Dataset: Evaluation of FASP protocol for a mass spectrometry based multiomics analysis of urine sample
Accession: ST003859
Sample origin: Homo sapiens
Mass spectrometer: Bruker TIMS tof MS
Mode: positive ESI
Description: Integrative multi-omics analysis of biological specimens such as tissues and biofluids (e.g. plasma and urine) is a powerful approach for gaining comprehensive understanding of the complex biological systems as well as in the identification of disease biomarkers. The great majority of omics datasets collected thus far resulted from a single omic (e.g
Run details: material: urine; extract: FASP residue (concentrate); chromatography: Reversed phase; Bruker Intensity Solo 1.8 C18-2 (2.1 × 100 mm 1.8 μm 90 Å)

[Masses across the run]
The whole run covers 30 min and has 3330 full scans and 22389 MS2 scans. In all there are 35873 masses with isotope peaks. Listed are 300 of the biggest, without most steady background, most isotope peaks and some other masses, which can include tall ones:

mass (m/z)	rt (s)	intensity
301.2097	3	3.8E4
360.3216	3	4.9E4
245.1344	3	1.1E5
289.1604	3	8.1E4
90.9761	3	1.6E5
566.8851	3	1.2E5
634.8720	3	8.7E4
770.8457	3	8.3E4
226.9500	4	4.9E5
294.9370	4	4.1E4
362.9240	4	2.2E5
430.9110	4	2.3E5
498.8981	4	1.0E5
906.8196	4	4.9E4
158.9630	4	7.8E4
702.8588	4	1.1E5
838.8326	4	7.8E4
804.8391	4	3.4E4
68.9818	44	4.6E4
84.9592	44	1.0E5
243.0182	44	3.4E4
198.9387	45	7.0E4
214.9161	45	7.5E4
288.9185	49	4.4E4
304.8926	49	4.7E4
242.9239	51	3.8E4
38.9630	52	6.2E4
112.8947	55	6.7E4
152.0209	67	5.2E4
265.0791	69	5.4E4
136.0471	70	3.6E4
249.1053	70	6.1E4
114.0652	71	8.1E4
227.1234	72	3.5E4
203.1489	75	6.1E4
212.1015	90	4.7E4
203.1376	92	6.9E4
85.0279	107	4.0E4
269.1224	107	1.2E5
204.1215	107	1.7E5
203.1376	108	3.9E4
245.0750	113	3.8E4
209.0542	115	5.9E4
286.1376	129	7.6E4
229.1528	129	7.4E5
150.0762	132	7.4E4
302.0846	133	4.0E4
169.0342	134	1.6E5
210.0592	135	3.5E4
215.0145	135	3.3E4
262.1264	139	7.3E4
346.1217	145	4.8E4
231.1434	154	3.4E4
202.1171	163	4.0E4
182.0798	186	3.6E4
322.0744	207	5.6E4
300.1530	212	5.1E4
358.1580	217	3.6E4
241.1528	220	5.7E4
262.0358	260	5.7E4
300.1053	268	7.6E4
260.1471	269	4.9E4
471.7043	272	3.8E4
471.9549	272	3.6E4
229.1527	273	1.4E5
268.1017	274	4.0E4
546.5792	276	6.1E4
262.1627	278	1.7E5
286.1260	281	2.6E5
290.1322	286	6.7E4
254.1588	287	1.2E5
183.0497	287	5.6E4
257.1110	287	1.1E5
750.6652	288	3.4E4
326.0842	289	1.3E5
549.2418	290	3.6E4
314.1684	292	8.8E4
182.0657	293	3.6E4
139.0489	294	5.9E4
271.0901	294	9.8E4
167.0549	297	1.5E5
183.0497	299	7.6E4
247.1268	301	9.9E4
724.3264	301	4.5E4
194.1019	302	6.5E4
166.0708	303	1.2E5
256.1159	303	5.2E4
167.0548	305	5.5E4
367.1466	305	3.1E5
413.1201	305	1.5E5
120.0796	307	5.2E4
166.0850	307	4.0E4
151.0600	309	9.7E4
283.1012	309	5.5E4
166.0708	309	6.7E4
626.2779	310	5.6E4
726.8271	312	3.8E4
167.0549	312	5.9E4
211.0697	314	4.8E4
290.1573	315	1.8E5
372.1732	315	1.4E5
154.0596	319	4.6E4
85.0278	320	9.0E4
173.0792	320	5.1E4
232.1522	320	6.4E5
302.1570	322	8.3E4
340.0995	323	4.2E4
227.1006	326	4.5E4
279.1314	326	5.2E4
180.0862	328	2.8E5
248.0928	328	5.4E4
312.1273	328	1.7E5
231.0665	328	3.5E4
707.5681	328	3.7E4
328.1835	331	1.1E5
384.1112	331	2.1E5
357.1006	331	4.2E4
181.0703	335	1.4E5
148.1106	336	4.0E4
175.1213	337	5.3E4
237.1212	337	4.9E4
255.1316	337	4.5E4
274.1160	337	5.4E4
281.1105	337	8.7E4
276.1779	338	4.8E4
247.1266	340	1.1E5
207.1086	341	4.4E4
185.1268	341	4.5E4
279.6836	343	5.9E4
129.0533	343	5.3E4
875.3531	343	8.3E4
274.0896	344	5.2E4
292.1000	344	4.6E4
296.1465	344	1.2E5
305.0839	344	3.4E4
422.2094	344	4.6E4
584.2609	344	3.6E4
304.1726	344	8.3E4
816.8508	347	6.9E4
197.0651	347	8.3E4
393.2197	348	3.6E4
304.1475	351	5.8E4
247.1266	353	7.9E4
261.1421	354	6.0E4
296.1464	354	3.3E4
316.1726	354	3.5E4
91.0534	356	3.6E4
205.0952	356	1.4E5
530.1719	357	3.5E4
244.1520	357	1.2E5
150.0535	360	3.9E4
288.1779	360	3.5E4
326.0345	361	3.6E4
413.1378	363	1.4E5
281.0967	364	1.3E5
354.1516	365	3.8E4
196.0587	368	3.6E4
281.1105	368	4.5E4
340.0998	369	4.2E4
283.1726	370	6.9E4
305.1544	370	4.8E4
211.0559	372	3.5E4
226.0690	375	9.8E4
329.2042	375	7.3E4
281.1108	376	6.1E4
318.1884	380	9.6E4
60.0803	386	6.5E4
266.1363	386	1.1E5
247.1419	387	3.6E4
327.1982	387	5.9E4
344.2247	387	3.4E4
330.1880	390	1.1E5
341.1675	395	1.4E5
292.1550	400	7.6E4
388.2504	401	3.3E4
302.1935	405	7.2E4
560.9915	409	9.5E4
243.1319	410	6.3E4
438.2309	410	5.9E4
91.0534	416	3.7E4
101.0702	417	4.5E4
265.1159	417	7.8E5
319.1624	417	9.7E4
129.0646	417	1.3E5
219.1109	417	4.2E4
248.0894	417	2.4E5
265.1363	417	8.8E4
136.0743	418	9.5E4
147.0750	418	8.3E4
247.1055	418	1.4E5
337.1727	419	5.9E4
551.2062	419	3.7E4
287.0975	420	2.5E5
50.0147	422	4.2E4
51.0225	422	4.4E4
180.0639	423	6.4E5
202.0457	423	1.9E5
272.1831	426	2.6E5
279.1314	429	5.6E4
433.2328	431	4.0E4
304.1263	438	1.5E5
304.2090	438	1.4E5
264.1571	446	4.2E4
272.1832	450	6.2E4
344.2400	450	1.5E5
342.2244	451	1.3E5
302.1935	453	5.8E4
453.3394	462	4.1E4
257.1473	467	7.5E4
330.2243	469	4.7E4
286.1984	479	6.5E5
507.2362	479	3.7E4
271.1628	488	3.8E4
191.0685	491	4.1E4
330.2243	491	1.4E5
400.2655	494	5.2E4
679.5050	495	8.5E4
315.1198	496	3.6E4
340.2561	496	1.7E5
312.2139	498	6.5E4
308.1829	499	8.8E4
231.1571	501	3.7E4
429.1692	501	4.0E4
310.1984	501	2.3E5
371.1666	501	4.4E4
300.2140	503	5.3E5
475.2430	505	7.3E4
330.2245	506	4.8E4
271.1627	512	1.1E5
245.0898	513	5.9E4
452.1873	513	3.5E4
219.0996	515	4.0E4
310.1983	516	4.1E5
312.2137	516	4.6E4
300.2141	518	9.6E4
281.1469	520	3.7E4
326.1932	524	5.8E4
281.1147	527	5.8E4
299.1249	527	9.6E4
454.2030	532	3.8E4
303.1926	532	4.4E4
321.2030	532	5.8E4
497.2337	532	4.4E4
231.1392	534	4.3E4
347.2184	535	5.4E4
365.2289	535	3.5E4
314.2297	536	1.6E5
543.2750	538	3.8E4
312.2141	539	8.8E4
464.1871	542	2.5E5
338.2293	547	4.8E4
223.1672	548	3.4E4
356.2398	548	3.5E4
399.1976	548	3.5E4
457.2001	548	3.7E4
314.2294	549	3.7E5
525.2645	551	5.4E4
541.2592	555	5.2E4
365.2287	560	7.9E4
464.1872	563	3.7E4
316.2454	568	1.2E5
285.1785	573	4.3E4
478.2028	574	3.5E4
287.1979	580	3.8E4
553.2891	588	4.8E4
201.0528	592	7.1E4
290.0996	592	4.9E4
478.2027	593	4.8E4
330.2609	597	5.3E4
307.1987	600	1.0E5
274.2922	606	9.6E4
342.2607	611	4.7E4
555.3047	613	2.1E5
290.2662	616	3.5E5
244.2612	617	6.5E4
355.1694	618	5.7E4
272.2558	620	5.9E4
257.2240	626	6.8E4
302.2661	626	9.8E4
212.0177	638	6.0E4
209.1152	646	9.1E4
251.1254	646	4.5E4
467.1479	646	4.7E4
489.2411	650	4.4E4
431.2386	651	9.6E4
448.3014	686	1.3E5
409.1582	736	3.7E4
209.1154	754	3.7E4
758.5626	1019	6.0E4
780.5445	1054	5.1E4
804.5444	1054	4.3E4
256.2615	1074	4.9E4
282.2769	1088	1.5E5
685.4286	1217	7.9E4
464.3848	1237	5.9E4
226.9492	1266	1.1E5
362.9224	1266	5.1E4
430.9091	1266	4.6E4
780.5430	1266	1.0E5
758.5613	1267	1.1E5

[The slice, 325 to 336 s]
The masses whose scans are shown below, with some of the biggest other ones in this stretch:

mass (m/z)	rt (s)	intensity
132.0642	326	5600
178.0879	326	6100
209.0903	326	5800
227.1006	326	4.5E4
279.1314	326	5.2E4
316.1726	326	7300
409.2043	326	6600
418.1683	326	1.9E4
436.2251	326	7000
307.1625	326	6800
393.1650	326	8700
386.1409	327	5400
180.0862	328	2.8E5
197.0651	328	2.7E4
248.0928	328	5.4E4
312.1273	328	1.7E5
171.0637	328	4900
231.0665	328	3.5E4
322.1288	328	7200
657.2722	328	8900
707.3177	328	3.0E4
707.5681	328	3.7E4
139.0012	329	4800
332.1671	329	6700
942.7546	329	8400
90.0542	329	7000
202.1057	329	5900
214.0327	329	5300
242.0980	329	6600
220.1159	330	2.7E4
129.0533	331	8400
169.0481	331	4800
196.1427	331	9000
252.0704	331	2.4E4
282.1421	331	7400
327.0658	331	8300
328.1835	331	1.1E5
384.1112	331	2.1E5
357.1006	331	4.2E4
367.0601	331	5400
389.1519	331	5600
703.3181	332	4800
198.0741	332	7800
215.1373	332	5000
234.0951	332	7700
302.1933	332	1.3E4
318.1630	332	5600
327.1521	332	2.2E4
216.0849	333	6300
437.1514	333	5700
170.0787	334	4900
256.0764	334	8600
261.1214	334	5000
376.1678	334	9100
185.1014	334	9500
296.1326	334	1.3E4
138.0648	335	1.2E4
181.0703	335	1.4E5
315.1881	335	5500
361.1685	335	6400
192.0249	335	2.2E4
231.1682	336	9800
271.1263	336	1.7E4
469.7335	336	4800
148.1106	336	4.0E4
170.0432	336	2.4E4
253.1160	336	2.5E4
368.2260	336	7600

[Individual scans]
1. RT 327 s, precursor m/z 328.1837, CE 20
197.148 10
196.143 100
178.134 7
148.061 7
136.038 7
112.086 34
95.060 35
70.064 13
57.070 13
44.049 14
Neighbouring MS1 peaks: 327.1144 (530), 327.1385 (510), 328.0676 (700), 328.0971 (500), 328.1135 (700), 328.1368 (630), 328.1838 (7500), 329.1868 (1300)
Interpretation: C15H26N3O5+; most likely C15H25N3O5 as [M+H]+. No structure assigned. This scan alone may not settle the call.
Peaks: 196.143 = C10H18N3O+; 136.038 = C7H6NO2+; 112.086 = C5H10N3+; 95.060 = C5H7N2+; 70.064 = C4H8N+; 57.070 = C4H9+; 44.049 = C2H6N+

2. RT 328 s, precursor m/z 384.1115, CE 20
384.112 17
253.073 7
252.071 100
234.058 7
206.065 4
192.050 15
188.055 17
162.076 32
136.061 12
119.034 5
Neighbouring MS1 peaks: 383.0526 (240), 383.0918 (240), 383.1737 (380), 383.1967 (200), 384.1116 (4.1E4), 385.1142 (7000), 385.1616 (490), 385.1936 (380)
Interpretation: Putatively S-N6-succinyladenosine (C14H17N5O8, [M+H]+): O=C(O)CC(Nc1ncnc2c1ncn2C1OC(CO)C(O)C1O)C(=O)O.
Peaks: 384.112 = precursor; 252.071 = C9H10N5O4+; 234.058 = C8H12NO7+; 162.076 = C7H8N5+; 136.061 = C5H6N5+ protonated adenine; 119.034 = C5H3N4+

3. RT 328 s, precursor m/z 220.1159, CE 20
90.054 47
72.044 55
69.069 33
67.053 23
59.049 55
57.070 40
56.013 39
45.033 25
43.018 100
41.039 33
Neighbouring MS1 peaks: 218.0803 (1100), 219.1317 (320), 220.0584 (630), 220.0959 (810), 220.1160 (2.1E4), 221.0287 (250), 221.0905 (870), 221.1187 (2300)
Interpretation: C9H18NO5+; most likely C9H17NO5 as [M+H]+. No structure assigned.
Chance of each structure for C9H17NO5 [M+H]+: pantothenic acid, CC(C)(CO)C(O)C(=O)NCCC(=O)O (0.23); none of these (0.77)
Peaks: 90.054 = C3H8NO2+; 72.044 = C3H6NO+; 69.069 = C5H9+; 67.053 = C5H7+; 59.049 = C3H7O+; 57.070 = C4H9+; 56.013 = C2H2NO+; 45.033 = C2H5O+; 43.018 = C2H3O+; 41.039 = C3H5+

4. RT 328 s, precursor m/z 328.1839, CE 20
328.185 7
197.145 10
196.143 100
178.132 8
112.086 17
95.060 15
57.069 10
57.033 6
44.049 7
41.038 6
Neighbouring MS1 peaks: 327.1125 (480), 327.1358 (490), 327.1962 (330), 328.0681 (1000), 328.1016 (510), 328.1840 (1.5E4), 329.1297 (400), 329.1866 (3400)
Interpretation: C15H26N3O5+; most likely C15H25N3O5 as [M+H]+. No structure assigned.
Peaks: 328.185 = precursor; 196.143 = C10H18N3O+; 178.132 = C10H16N3+; 112.086 = C5H10N3+; 95.060 = C5H7N2+; 57.069 = C4H9+; 57.033 = C3H5O+; 44.049 = C2H6N+; 41.038 = C3H5+

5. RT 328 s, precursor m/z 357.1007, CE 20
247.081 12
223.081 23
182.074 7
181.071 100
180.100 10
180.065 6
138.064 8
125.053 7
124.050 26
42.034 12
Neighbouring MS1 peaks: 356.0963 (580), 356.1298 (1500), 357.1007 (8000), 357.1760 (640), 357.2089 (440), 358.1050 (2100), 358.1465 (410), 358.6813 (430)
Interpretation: C13H17N4O8+; most likely C13H16N4O8 as [M+H]+. No structure assigned.
Peaks: 247.081 = C11H11N4O3+; 223.081 = C9H11N4O3+; 181.071 = C7H9N4O2+; 180.100 = C10H14NO2+; 180.065 = C9H10NO3+; 138.064 = C6H8N3O+; 124.050 = C5H6N3O+; 42.034 = C2H4N+

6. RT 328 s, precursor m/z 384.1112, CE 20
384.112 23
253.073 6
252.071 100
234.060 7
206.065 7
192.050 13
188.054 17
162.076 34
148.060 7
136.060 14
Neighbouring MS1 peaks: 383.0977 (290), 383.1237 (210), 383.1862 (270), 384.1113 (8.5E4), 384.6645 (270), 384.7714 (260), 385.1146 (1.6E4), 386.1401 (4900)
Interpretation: Level 2: S-N6-succinyladenosine | C14H17N5O8 | [M+H]+ | O=C(O)CC(Nc1ncnc2c1ncn2C1OC(CO)C(O)C1O)C(=O)O.
Peaks: 384.112 = precursor; 252.071 = C9H10N5O4+; 192.050 = C7H6N5O2+; 188.054 = C7H10NO5+; 162.076 = C7H8N5+

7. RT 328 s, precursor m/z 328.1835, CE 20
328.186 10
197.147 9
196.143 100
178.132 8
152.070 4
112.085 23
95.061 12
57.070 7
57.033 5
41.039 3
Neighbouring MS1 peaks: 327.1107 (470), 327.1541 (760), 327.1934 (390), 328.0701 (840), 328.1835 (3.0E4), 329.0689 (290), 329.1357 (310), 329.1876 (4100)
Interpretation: C15H26N3O5+; most likely C15H25N3O5 as [M+H]+. No structure assigned.
Peaks: 328.186 = precursor; 196.143 = C10H18N3O+; 178.132 = C10H16N3+; 112.085 = C5H10N3+; 95.061 = C5H7N2+; 57.070 = C4H9+; 57.033 = C3H5O+

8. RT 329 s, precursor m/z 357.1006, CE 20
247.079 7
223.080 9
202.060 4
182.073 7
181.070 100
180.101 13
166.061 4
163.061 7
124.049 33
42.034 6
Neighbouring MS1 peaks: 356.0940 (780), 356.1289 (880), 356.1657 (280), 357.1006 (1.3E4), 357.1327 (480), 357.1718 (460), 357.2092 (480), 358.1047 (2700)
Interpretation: C13H17N4O8+; most likely C13H16N4O8 as [M+H]+. No structure assigned.
Peaks: 247.079 = C10H15O7+; 181.070 = C7H9N4O2+; 180.101 = C10H14NO2+; 163.061 = C7H7N4O+; 124.049 = C5H6N3O+; 42.034 = C2H4N+

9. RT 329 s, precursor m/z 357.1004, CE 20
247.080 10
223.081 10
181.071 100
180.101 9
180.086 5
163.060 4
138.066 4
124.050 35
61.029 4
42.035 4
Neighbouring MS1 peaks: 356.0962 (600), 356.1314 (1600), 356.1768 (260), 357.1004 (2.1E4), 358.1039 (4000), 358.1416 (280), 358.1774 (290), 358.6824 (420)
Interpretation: C13H17N4O8+; most likely C13H16N4O8 as [M+H]+. No structure assigned.
Peaks: 181.071 = C7H9N4O2+; 180.101 = C10H14NO2+; 163.060 = C7H7N4O+; 138.066 = C6H8N3O+; 124.050 = C5H6N3O+

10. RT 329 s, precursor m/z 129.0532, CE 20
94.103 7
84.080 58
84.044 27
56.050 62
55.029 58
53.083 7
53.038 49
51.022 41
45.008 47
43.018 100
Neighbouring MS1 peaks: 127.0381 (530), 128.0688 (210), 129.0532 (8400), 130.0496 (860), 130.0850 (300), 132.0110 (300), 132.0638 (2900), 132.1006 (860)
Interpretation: Low-mass fragments fit 84.044 C4H6NO+, 55.029 C2H3N2+, 53.038 C4H5+, 51.022 C4H3+, 43.018 C2H3O+. Commonly read as 84.044 (glutamate or glutamine fragment), though other structures fit.

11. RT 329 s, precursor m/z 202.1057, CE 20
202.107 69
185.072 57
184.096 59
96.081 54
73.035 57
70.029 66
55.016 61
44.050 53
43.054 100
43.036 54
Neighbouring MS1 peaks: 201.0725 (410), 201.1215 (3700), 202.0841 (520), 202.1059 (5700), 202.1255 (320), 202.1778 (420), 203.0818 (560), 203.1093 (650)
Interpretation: Composition C9H16NO4+; not identified further.

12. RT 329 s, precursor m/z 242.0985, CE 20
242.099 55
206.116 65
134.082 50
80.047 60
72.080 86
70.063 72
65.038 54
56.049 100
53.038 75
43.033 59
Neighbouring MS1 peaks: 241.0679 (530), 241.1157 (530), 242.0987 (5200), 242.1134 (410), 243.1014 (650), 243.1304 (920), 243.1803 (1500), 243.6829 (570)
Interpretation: Comes out with scan 3, and together they fit one molecule, C9H17NO5, as [M+H]+ there and [M+Na]+ here. The ion is then C9H17NNaO5+.

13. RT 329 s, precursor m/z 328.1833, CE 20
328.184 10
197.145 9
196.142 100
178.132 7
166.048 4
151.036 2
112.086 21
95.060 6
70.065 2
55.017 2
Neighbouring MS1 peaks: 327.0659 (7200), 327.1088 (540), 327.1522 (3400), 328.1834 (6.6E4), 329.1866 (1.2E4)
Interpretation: C15H26N3O5+; most likely C15H25N3O5 as [M+H]+. No structure assigned.
Peaks: 328.184 = precursor; 196.142 = C10H18N3O+; 178.132 = C10H16N3+; 166.048 = C8H8NO3+; 112.086 = C5H10N3+; 95.060 = C5H7N2+

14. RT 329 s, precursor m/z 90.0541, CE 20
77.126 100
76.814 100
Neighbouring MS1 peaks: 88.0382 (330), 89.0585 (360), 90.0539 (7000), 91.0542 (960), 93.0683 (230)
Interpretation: Comes out with scan 3, whose fragments include this mass, so it may be a piece formed before the scan. Without that clue: Best ion formula, uncertain: C3H8NO2+. May be an in-source fragment. Much of the strong signal is not assigned to this ion.

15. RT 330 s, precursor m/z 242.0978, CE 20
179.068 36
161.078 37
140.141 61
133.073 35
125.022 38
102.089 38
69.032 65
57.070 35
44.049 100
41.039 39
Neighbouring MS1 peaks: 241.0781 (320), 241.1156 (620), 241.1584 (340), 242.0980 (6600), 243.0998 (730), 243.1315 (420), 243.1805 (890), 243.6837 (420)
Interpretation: Comes out with scan 3, and together they fit one molecule, C9H17NO5, as [M+H]+ there and [M+Na]+ here. The ion is then C9H17NNaO5+.

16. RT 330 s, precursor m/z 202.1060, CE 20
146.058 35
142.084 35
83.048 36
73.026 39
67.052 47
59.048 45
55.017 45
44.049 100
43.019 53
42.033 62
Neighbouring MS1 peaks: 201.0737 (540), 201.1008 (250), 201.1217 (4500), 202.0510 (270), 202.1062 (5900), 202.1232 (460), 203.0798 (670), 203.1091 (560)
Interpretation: Best ion formula, uncertain: C9H16NO4+. This scan alone may not settle the call.
Peaks: 83.048 = C5H7O+; 59.048 = C3H7O+; 55.017 = C3H3O+; 44.049 = C2H6N+; 42.033 = C2H4N+

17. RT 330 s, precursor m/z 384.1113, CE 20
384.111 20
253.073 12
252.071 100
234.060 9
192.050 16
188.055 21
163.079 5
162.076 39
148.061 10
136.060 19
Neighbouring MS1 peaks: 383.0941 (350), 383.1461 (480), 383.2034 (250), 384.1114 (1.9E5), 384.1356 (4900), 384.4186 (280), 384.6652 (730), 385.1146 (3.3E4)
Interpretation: [M+H]+, C14H17N5O8, O=C(O)CC(Nc1ncnc2c1ncn2C1OC(CO)C(O)C1O)C(=O)O, S-N6-succinyladenosine [level 2].
Peaks: 384.111 = precursor; 252.071 = C9H10N5O4+; 192.050 = C7H6N5O2+; 148.061 = C6H6N5+

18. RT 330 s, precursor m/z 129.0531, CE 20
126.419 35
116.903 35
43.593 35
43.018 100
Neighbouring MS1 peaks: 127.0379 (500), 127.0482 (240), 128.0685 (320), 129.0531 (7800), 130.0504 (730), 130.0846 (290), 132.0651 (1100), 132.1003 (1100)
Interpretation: Composition C6H9O3+; not identified further. This scan alone may not settle the call.

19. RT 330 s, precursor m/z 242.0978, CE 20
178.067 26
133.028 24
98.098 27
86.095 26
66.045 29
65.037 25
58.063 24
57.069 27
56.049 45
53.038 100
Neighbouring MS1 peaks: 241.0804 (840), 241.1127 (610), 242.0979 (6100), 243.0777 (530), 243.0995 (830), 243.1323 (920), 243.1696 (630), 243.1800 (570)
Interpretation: Comes out with scan 3, and the two masses fit one molecule, C9H17NO5, as [M+H]+ there and [M+Na]+ here. The ion is then C9H17NNaO5+.
Peaks: 133.028 = C8H5O2+; 86.095 = C5H12N+; 65.037 = C5H5+; 57.069 = C4H9+; 56.049 = C3H6N+; 53.038 = C4H5+

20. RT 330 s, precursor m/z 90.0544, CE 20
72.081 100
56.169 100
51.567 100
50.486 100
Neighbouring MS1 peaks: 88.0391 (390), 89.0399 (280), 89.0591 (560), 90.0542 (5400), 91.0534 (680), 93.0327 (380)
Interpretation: Comes out with scan 3, whose fragments include this mass, so it may be a piece formed before the scan. Without that clue: Best ion formula, uncertain: C3H8NO2+. May be an in-source fragment. Much of the strong signal is not assigned to this ion.

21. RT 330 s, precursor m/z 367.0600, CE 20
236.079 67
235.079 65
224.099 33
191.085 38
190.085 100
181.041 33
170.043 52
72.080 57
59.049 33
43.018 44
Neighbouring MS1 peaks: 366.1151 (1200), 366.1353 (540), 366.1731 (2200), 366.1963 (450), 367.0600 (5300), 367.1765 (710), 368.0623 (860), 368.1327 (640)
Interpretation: Low-mass fragments fit 72.080 C4H10N+, 59.049 C3H7O+, 43.018 C2H3O+.

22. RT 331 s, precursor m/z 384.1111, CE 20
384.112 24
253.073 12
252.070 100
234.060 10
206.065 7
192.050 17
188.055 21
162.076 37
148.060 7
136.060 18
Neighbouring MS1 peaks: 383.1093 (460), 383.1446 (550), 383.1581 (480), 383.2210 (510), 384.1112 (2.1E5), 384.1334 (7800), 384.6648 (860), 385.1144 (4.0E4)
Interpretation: S-N6-succinyladenosine, O=C(O)CC(Nc1ncnc2c1ncn2C1OC(CO)C(O)C1O)C(=O)O; C14H17N5O8, [M+H]+. No standard was run.
Chance of each structure for C14H17N5O8 [M+H]+: S-N6-succinyladenosine, O=C(O)CC(Nc1ncnc2c1ncn2C1OC(CO)C(O)C1O)C(=O)O (0.96); none of these (0.04)
Peaks: 384.112 = precursor; 234.060 = C9H8N5O3+; 206.065 = C7H12NO6+; 188.055 = C8H6N5O+

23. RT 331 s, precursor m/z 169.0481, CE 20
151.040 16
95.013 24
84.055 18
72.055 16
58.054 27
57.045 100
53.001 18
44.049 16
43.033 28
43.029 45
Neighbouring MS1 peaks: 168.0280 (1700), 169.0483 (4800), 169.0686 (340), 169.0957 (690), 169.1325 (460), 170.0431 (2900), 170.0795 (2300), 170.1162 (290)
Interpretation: Low-mass fragments fit 72.055 C2H6N3+.

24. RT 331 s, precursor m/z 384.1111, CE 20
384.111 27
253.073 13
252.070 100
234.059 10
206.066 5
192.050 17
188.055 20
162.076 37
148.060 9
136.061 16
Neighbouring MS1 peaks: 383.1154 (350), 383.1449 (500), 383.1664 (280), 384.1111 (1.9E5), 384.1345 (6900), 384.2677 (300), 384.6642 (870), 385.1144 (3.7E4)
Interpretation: S-N6-succinyladenosine, O=C(O)CC(Nc1ncnc2c1ncn2C1OC(CO)C(O)C1O)C(=O)O; C14H17N5O8, [M+H]+. No standard was run.
Chance of each structure for C14H17N5O8 [M+H]+: S-N6-succinyladenosine, O=C(O)CC(Nc1ncnc2c1ncn2C1OC(CO)C(O)C1O)C(=O)O (0.96); none of these (0.04)
Peaks: 384.111 = precursor; 234.059 = C8H12NO7+; 206.066 = C8H8N5O2+; 188.055 = C8H6N5O+; 136.061 = C5H6N5+ protonated adenine

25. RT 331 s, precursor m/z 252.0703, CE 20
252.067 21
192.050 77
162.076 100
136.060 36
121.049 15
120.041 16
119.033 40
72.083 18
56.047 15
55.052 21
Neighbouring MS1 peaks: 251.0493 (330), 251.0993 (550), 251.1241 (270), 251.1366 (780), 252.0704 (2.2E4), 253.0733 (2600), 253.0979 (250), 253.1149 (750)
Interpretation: Comes out with scan 2, which has this ion among its fragments, so it may be a piece formed before the scan. From this scan alone: Composition C9H10N5O4+; not identified further.
Peaks: 192.050 = C7H6N5O2+ loss of C2H4O2; 162.076 = C7H8N5+ loss of C2H2O4; 119.033 = C4H7O4+

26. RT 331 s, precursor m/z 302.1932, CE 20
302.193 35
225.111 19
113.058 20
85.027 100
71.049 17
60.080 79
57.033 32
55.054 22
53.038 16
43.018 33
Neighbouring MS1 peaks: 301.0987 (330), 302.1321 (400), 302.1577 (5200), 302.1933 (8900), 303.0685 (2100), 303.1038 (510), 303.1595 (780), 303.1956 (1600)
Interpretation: [M+H]+ of CAR 8:1;O, C15H27NO5 (rule-based lipid annotation). The places of the oxygens and of any double bond are not determined.
Peaks: 302.193 = precursor; 225.111 = C12H17O4+; 85.027 = C4H5O2+; 71.049 = C4H7O+; 60.080 = C3H10N+; 57.033 = C3H5O+; 55.054 = C4H7+; 53.038 = C4H5+; 43.018 = C2H3O+

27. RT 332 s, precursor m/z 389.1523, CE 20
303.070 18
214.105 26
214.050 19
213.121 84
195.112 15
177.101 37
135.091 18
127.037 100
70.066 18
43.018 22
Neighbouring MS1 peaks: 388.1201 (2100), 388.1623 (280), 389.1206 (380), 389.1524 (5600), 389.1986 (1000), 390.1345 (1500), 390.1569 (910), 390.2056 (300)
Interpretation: Low-mass fragments fit 135.091 C8H11N2+, 43.018 C2H3O+.

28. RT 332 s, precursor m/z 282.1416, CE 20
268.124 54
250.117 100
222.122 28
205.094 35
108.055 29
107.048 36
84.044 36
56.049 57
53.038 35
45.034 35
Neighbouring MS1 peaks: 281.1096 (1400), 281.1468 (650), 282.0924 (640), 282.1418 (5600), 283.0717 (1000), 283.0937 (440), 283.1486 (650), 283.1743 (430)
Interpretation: Mass differences fit CH4O to 250.117, C2H4O2 to 222.122. Low-mass fragments fit 84.044 C4H6NO+, 56.049 C3H6N+. Commonly read as 84.044 (glutamate or glutamine fragment), though other structures fit.

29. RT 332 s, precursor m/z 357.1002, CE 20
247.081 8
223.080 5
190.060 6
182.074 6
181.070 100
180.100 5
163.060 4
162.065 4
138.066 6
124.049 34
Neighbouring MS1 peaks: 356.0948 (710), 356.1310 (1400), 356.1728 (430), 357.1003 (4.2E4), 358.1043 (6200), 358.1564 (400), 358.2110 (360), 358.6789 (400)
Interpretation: C13H17N4O8+; most likely C13H16N4O8 as [M+H]+. No structure assigned.
Peaks: 247.081 = C11H11N4O3+; 190.060 = C9H8N3O2+; 181.070 = C7H9N4O2+; 180.100 = C10H14NO2+; 124.049 = C5H6N3O+

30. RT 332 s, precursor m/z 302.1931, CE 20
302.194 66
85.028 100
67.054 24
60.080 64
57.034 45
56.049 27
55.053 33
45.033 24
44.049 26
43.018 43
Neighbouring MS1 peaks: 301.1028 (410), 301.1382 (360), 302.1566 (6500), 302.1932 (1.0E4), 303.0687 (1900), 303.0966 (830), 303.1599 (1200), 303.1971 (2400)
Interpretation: Fragments are those of a acylcarnitine. Mass fits CAR 8:1;O, C15H27NO5, as [M+H]+.
Peaks: 302.194 = precursor; 85.028 = C4H5O2+; 67.054 = C5H7+; 60.080 = C3H10N+; 57.034 = C3H5O+; 56.049 = C3H6N+; 55.053 = C4H7+; 45.033 = C2H5O+; 44.049 = C2H6N+; 43.018 = C2H3O+

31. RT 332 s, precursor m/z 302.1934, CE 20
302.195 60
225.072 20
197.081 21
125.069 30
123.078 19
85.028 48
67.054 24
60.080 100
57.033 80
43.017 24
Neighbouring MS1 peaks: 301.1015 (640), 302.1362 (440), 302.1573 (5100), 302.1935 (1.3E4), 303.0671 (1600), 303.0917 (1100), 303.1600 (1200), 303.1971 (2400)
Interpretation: [M+H]+ of CAR 8:1;O, C15H27NO5 (rule-based lipid annotation).
Peaks: 302.195 = precursor; 85.028 = C4H5O2+; 67.054 = C5H7+; 60.080 = C3H10N+; 57.033 = C3H5O+; 43.017 = C2H3O+

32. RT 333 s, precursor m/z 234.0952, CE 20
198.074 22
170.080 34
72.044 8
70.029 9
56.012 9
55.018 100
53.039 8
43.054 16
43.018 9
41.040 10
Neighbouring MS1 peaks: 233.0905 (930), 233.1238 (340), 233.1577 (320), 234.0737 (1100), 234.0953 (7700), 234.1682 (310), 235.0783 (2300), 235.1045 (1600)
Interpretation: C9H16NO6+; most likely C9H15NO6 as [M+H]+. No structure assigned. Likely class: Carboxylic acids and derivatives.
Peaks: 198.074 = C9H12NO4+ loss of 2 H2O; 170.080 = C8H12NO3+ loss of CH2O2 + H2O; 72.044 = C3H6NO+; 70.029 = C3H4NO+; 56.012 = C2H2NO+; 55.018 = C3H3O+; 53.039 = C4H5+; 43.054 = C3H7+; 43.018 = C2H3O+

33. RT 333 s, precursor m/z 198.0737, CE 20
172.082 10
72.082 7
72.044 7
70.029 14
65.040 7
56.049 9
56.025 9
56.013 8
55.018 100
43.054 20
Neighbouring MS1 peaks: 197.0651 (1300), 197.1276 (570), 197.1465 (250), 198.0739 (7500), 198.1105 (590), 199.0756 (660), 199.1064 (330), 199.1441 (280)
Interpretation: Appears at about the same time as scan 32, and the two masses fit one molecule, C9H15NO6, as [M+H]+ there and [M+H-2H2O]+ here. So this ion is probably C9H12NO4+.
Peaks: 72.044 = C3H6NO+; 56.049 = C3H6N+; 56.013 = C2H2NO+; 55.018 = C3H3O+; 43.054 = C3H7+

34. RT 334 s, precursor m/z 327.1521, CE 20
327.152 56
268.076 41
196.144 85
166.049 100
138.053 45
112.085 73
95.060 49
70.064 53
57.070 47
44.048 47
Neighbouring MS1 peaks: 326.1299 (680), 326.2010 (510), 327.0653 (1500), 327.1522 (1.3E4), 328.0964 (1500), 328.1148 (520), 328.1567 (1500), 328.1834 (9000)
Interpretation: Low-mass fragments fit 95.060 C5H7N2+, 70.064 C4H8N+. Commonly read as 70.064 (proline immonium), though other structures fit.

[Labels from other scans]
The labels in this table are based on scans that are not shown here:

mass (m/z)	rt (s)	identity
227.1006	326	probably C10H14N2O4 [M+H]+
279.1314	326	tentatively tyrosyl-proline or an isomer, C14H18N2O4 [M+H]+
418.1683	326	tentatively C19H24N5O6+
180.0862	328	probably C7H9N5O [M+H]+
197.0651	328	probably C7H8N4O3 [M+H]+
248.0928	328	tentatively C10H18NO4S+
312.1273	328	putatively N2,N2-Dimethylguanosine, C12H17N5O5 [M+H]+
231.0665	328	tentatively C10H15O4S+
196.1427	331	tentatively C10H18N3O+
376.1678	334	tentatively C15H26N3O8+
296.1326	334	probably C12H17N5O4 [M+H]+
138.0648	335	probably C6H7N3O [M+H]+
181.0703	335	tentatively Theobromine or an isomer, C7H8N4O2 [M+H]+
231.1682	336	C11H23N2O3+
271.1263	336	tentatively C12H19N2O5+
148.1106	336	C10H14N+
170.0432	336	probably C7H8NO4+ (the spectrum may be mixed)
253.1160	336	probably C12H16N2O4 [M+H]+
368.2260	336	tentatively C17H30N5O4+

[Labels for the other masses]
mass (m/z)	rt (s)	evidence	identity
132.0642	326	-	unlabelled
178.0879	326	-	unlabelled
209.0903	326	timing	probably [M+H-H2O]+ of the molecule that gives 227.1006 (C10H14N2O4)
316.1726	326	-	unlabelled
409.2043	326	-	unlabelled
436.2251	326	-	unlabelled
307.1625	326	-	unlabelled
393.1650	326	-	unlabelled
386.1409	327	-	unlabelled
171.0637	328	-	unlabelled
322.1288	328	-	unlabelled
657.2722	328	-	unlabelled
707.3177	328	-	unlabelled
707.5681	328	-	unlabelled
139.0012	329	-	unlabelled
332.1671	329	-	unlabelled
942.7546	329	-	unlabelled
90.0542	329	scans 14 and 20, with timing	C3H8NO2+, probably an in-source fragment of the molecule that gives 220.1159 (C9H17NO5)
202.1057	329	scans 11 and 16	probably C9H16NO4+
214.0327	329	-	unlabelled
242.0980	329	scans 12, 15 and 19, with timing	probably [M+Na]+ of the molecule that gives 220.1159 (C9H17NO5)
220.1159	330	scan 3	probably C9H17NO5 [M+H]+
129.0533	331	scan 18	probably C6H9O3+
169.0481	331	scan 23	unlabelled
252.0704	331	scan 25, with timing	C9H10N5O4+, probably an in-source fragment of the molecule that gives 384.1112 (putatively S-N6-succinyladenosine)
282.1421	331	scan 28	unlabelled
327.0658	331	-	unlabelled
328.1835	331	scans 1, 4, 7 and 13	probably C15H25N3O5 [M+H]+
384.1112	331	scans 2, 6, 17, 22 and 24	putatively S-N6-succinyladenosine, C14H17N5O8 [M+H]+
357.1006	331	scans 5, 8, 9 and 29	probably C13H16N4O8 [M+H]+
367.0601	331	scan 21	unlabelled
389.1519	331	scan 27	unlabelled
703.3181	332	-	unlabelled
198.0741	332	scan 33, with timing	probably [M+H-2H2O]+ of the molecule that gives 234.0951 (C9H15NO6)
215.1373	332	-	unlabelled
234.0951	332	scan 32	probably C9H15NO6 [M+H]+
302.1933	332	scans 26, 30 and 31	CAR 8:1;O, C15H27NO5 [M+H]+
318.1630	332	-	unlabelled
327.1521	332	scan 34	unlabelled
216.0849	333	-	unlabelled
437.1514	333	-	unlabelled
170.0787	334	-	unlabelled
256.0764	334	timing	probably [M+Na]+ of the molecule that gives 234.0951 (C9H15NO6)
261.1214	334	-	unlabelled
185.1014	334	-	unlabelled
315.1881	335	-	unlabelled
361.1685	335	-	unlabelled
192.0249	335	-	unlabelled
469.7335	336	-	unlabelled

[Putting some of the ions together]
- At 326 s, 2 masses probably come from one molecule, C10H14N2O4: 227.1006 [M+H]+ and 209.0903 [M+H-H2O]+.
- At 330 s, 3 masses probably come from one molecule, C9H17NO5: 220.1159 [M+H]+, 242.0980 [M+Na]+ and 90.0542 fragment.
- At 331 s, 2 masses probably come from one molecule, putatively S-N6-succinyladenosine (C14H17N5O8): 384.1112 [M+H]+ and 252.0704 fragment.
- At 332 s, 3 masses probably come from one molecule, C9H15NO6: 234.0951 [M+H]+, 256.0764 [M+Na]+ and 198.0741 [M+H-2H2O]+.